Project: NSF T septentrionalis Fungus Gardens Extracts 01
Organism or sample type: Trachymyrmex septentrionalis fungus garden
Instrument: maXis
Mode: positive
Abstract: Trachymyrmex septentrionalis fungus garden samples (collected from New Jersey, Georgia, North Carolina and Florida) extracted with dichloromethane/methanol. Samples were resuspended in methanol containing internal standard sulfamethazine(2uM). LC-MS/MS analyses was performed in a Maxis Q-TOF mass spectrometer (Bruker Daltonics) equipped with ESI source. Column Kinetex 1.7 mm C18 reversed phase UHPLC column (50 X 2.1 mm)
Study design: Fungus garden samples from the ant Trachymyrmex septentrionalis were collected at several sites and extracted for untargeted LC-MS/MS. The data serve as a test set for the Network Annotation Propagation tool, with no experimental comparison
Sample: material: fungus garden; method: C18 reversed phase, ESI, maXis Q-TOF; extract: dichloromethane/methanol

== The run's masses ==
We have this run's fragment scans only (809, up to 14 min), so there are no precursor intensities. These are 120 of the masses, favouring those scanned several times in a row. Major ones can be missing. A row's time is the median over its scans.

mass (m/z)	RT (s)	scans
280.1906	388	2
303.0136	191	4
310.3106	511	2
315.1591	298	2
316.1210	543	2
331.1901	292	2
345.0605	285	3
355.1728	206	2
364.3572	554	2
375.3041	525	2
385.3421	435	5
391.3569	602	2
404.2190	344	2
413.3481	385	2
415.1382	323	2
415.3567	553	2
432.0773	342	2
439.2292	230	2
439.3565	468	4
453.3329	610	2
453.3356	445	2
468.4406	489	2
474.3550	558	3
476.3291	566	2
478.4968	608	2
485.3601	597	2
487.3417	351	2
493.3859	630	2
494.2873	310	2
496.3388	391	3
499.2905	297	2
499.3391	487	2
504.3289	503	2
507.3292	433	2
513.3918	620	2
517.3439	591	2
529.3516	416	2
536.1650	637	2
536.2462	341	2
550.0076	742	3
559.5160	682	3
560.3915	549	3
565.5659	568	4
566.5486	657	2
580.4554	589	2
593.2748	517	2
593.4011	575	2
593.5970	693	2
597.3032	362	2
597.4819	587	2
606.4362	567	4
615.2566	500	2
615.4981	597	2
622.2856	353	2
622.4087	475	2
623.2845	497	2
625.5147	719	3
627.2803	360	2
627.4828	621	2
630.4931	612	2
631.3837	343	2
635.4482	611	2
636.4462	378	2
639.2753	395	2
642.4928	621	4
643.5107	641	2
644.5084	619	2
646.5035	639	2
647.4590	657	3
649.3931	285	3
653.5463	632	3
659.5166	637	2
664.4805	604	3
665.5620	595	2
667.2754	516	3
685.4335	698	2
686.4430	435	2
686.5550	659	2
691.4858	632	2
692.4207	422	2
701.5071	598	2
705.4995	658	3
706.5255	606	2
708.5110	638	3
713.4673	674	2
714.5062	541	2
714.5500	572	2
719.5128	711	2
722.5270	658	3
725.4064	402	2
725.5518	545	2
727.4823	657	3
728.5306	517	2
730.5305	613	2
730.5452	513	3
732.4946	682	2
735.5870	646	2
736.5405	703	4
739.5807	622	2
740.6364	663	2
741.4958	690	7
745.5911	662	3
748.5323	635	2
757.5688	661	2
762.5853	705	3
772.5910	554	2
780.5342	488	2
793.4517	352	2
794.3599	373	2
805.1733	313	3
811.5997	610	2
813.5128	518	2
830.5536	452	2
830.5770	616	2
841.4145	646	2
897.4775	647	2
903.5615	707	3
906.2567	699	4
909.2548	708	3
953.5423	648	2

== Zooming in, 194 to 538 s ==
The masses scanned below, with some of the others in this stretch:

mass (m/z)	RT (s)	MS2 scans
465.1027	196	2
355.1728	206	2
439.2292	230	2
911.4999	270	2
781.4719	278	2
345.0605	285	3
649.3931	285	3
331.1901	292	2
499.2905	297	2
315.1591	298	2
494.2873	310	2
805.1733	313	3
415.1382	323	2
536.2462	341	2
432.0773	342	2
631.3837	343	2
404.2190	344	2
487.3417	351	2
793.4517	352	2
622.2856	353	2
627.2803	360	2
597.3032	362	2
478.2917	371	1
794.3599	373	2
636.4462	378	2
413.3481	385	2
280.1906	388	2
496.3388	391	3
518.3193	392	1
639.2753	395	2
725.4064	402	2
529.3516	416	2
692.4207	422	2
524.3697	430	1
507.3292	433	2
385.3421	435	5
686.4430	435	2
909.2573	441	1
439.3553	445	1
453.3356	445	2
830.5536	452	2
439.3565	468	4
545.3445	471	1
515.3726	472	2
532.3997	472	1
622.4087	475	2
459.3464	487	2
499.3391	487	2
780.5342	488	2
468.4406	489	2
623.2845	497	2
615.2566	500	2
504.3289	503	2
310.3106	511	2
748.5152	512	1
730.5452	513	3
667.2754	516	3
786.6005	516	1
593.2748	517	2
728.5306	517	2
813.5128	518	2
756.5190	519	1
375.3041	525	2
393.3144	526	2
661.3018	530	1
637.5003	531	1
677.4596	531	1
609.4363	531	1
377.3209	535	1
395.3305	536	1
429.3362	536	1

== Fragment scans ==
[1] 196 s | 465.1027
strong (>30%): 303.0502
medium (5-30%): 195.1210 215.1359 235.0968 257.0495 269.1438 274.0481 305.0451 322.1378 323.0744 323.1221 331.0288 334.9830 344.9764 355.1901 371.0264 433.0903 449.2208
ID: Ion formula C21H21O12+; adduct and structure open. Likely class: Flavonoids.
Peak formulas, by exact mass: 235.0968 C13H15O4+; 257.0495 C7H13O10+; 303.0502 C15H11O7+; 323.0744 C15H15O8+; 331.0288 C12H11O11+

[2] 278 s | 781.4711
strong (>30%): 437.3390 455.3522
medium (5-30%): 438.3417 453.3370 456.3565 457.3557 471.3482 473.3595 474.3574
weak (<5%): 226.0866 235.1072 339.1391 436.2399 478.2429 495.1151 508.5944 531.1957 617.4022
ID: Ion C42H69O13+, likely [M+H]+ of C42H68O13; structure open.
Ranked candidates for C42H68O13 [M+H]+: 0.09 Saikosaponin A, CC1OC(OC2CCC3(C)C(CCC4(C)C3C=CC35OCC6(CCC(C)(C)CC63)C(O)CC45C)C2(C)CO)C(O)C(OC2OC(CO)C(O)C(O)C2O)C1O; 0.07 Saikosaponin b2, CC1OC(OC2CCC3(C)C(CCC4(C)C3C=CC3=C5CC(C)(C)CCC5(CO)C(O)CC34C)C2(C)CO)C(O)C(OC2OC(CO)C(O)C(O)C2O)C1O; 0.84 something else
Peak formulas, by exact mass: 339.1391 C24H19O2+; 437.3390 C30H45O2+; 453.3370 C30H45O3+; 455.3522 C30H47O3+; 471.3482 C30H47O4+; 617.4022 C36H57O8+

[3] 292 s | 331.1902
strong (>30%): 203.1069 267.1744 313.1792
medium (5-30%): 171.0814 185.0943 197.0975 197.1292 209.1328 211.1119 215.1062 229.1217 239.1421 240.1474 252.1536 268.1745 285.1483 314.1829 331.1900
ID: Ion formula C20H27O4+; adduct and structure open. Likely class: Prenol lipids.
Peak formulas, by exact mass: 203.1069 C13H15O2+; 209.1328 C16H17+; 211.1119 C15H15O+; 215.1062 C14H15O2+; 229.1217 C15H17O2+; 239.1421 C17H19O+ (loss of C3H8O3); 267.1744 C19H23O+ (loss of CH2O2 + H2O); 285.1483 C18H21O3+ (loss of C2H6O); 313.1792 C20H25O3+ (loss of H2O); 331.1900 precursor

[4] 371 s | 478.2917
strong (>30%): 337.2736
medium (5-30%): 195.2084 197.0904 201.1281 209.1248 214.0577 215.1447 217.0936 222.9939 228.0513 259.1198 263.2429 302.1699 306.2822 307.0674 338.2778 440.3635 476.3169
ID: lysophosphatidylethanolamine; LPE 18:2; C23H44NO7P; [M+H]+.
Peak formulas, by exact mass: 201.1281 C14H17O+; 337.2736 C21H37O3+

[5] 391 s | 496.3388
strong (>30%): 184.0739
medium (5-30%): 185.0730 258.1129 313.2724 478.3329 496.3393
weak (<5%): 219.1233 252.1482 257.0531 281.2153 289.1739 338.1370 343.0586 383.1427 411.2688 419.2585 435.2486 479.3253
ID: Ion formula C24H51NO7P+; adduct and structure open. Likely class: Glycerophospholipids.
Peak formulas, by exact mass: 184.0739 C5H15NO4P+; 313.2724 C19H37O3+; 496.3393 precursor

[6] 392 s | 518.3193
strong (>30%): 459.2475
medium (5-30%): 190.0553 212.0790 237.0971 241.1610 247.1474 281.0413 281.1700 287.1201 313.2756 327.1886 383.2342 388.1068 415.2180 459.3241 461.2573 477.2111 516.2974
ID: Probably LPC 16:0, C24H50NO7P, as [M+Na]+. This scan alone may not settle the call.
Peak formulas, by exact mass: 247.1474 C19H19+; 313.2756 C22H35N+•; 383.2342 C21H36O4P+; 459.2475 C21H41NaO7P+ (loss of C3H9N)

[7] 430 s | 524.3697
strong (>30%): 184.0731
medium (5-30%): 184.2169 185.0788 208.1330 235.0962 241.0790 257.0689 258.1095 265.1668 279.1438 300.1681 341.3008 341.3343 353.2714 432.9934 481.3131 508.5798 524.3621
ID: Ion formula C26H55NO7P+; adduct and structure open. Likely class: Glycerophospholipids.
Peak formulas, by exact mass: 184.0731 C5H15NO4P+; 208.1330 C12H18NO2+; 235.0962 C13H15O4+; 258.1095 C8H21NO6P+

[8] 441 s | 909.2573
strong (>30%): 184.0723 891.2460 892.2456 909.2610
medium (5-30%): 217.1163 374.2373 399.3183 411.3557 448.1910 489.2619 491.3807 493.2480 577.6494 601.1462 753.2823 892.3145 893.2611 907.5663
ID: Precursor loses H2O to 891.2460.

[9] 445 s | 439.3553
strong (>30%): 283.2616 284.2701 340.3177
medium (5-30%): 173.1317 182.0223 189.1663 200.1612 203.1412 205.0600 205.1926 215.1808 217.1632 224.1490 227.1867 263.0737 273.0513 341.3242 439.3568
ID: Best ion formula, uncertain: C30H47O2+. Much of the strong signal is not assigned to this ion.

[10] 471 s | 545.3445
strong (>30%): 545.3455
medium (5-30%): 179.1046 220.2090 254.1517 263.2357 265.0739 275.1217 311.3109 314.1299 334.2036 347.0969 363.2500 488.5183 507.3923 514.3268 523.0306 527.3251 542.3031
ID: Best ion formula, uncertain: C30H50NaO7+.

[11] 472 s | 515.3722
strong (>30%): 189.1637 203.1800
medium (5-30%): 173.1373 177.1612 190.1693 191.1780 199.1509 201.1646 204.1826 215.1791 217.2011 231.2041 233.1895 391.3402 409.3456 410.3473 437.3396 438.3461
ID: Ion C32H51O5+, likely [M+H]+ of C32H50O5; structure open.
Peak formulas, by exact mass: 189.1637 C14H21+; 201.1646 C15H21+; 203.1800 C15H23+; 215.1791 C16H23+; 233.1895 C16H25O+; 409.3456 C29H45O+; 437.3396 C30H45O2+ (loss of C2H6O3)

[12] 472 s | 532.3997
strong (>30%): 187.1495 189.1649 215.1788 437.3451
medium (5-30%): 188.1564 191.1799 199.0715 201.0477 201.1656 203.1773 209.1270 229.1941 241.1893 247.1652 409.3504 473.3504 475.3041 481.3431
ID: Elutes with scan 11, and the two masses fit one molecule, C32H50O5, as [M+H]+ there and [M+NH4]+ here. So this ion is probably C32H54NO5+.

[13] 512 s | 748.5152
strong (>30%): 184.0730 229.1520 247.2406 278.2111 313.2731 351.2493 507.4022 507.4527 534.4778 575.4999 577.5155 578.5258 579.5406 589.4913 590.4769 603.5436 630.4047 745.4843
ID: Best ion formula, uncertain: C39H75NO10P+. This scan alone may not settle the call.

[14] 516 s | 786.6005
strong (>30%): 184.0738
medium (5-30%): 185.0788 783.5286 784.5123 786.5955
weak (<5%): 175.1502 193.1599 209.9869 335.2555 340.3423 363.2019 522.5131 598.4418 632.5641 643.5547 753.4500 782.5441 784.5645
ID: PC 36:2, C44H84NO8P, [M+H]+; phosphatidylcholine by its class-specific fragments.
Peak formulas, by exact mass: 184.0738 C5H15NO4P+; 598.4418 C30H65NO8P+; 786.5955 precursor

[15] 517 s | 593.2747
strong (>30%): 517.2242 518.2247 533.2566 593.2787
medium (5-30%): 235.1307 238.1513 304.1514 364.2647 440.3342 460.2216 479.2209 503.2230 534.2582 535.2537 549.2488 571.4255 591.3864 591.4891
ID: Best ion formula, uncertain: C35H37N4O5+. This scan alone may not settle the call.

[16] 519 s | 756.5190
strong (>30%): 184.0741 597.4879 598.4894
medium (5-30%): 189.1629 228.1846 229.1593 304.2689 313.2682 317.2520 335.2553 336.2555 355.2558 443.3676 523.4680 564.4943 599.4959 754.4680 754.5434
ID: Best ion formula, uncertain: C41H75NO9P+. This scan alone may not settle the call.
Peak formulas, by exact mass: 184.0741 C5H15NO4P+; 189.1629 C14H21+; 229.1593 C16H21O+; 597.4879 C39H65O4+

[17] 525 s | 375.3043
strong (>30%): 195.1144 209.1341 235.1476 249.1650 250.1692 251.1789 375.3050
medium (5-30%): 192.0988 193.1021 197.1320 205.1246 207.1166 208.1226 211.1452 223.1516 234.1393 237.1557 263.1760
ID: Best ion formula, uncertain: C28H39+. This scan alone may not settle the call.

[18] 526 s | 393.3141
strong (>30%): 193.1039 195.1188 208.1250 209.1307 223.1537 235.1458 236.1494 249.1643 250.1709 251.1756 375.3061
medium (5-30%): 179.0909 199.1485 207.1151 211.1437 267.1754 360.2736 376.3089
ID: Best ion formula, uncertain: C28H41O+.

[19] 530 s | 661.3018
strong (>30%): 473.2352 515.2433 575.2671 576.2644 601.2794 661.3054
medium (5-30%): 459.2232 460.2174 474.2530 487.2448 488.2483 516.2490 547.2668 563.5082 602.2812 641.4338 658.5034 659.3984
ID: Precursor loses C2H4O2 to 601.2794, C6H10O4 to 515.2433.

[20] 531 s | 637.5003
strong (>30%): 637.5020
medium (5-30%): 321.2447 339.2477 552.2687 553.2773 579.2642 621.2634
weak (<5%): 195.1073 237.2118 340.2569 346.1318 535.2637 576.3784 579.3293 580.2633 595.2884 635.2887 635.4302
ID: Best ion formula, uncertain: C36H70NaO7+. Another ion of the same compound would help confirm this.

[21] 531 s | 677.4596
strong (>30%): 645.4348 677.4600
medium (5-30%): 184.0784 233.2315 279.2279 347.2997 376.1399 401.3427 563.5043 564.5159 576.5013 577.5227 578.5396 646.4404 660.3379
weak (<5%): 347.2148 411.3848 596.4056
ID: Best ion formula, uncertain: C37H66NaO9+.
Peak formulas, by exact mass: 279.2279 C16H32NaO2+; 401.3427 C27H45O2+; 411.3848 C26H51O3+; 645.4348 C36H62NaO8+ (loss of CH4O); 677.4600 precursor

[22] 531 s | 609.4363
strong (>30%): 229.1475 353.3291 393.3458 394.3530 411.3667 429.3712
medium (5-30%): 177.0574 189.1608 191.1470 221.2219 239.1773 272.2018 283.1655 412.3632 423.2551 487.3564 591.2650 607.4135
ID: Ion formula C35H61O8+; adduct and structure open. This scan alone may not settle the call.

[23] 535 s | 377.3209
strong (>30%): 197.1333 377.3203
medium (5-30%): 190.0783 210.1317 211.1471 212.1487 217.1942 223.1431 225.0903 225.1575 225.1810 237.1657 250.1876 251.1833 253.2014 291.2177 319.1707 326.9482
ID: Best ion formula, uncertain: C28H41+. This scan alone may not settle the call.

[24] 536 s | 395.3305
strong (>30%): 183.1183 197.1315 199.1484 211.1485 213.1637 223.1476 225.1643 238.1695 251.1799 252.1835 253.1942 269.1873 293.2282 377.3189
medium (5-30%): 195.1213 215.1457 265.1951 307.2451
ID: Ion formula C28H43O+; adduct and structure open.

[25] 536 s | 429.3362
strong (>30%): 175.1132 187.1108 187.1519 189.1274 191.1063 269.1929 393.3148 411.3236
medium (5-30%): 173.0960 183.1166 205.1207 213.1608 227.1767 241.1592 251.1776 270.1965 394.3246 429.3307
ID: Ion formula C28H45O3+; adduct and structure open.

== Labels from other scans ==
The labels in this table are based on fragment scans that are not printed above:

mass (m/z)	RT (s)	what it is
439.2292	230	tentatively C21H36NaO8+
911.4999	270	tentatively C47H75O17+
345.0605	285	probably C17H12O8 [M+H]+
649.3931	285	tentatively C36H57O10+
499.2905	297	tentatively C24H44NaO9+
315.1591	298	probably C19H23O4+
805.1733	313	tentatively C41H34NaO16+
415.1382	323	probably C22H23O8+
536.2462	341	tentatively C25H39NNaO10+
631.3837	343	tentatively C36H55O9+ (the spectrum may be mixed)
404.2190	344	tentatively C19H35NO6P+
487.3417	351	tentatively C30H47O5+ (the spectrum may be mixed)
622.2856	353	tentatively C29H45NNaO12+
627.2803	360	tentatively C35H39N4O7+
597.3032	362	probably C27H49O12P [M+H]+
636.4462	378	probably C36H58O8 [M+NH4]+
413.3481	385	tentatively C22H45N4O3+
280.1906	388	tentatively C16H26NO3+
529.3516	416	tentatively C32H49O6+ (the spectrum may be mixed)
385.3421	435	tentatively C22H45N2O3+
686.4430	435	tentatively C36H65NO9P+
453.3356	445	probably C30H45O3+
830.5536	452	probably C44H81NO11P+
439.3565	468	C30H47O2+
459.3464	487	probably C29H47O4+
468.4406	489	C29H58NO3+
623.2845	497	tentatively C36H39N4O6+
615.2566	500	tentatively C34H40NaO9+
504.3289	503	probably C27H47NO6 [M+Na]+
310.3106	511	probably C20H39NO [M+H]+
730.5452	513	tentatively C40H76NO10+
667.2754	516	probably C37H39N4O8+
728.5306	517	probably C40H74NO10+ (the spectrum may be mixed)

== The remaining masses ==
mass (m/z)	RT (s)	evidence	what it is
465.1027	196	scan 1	C21H21O12+
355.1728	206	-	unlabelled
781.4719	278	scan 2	probably C42H68O13 [M+H]+
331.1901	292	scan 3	C20H27O4+
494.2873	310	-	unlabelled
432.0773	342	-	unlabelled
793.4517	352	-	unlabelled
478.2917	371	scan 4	LPE 18:2, C23H44NO7P [M+H]+
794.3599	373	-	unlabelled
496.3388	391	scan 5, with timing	probably [M+H]+ of the molecule that gives 518.3193 (likely LPC 16:0)
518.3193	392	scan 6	likely LPC 16:0, C24H50NO7P [M+Na]+
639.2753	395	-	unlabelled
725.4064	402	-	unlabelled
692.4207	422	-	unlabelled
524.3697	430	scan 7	C26H55NO7P+
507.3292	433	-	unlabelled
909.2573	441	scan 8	unlabelled
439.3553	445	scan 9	tentatively C30H47O2+ (the spectrum may be mixed)
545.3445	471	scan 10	tentatively C30H50NaO7+
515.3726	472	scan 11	probably C32H50O5 [M+H]+
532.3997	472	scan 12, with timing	probably [M+NH4]+ of the molecule that gives 515.3726 (C32H50O5)
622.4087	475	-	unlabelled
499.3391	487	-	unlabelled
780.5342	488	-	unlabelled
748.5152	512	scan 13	tentatively C39H75NO10P+
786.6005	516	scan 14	PC 36:2, C44H84NO8P [M+H]+
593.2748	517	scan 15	tentatively C35H37N4O5+
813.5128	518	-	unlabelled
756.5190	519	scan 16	tentatively C41H75NO9P+
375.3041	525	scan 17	tentatively C28H39+
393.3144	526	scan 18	tentatively C28H41O+
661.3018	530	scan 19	unlabelled
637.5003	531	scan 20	tentatively C36H70NaO7+
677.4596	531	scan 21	tentatively C37H66NaO9+
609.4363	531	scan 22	probably C35H61O8+
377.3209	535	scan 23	tentatively C28H41+
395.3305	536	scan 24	probably C28H43O+
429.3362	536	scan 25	probably C28H45O3+

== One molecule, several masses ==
- At 392 s, 2 masses probably come from one molecule, likely LPC 16:0 (C24H50NO7P): 518.3193 [M+Na]+ and 496.3388 [M+H]+.
- At 472 s, 2 masses probably come from one molecule, C32H50O5: 515.3726 [M+H]+ and 532.3997 [M+NH4]+.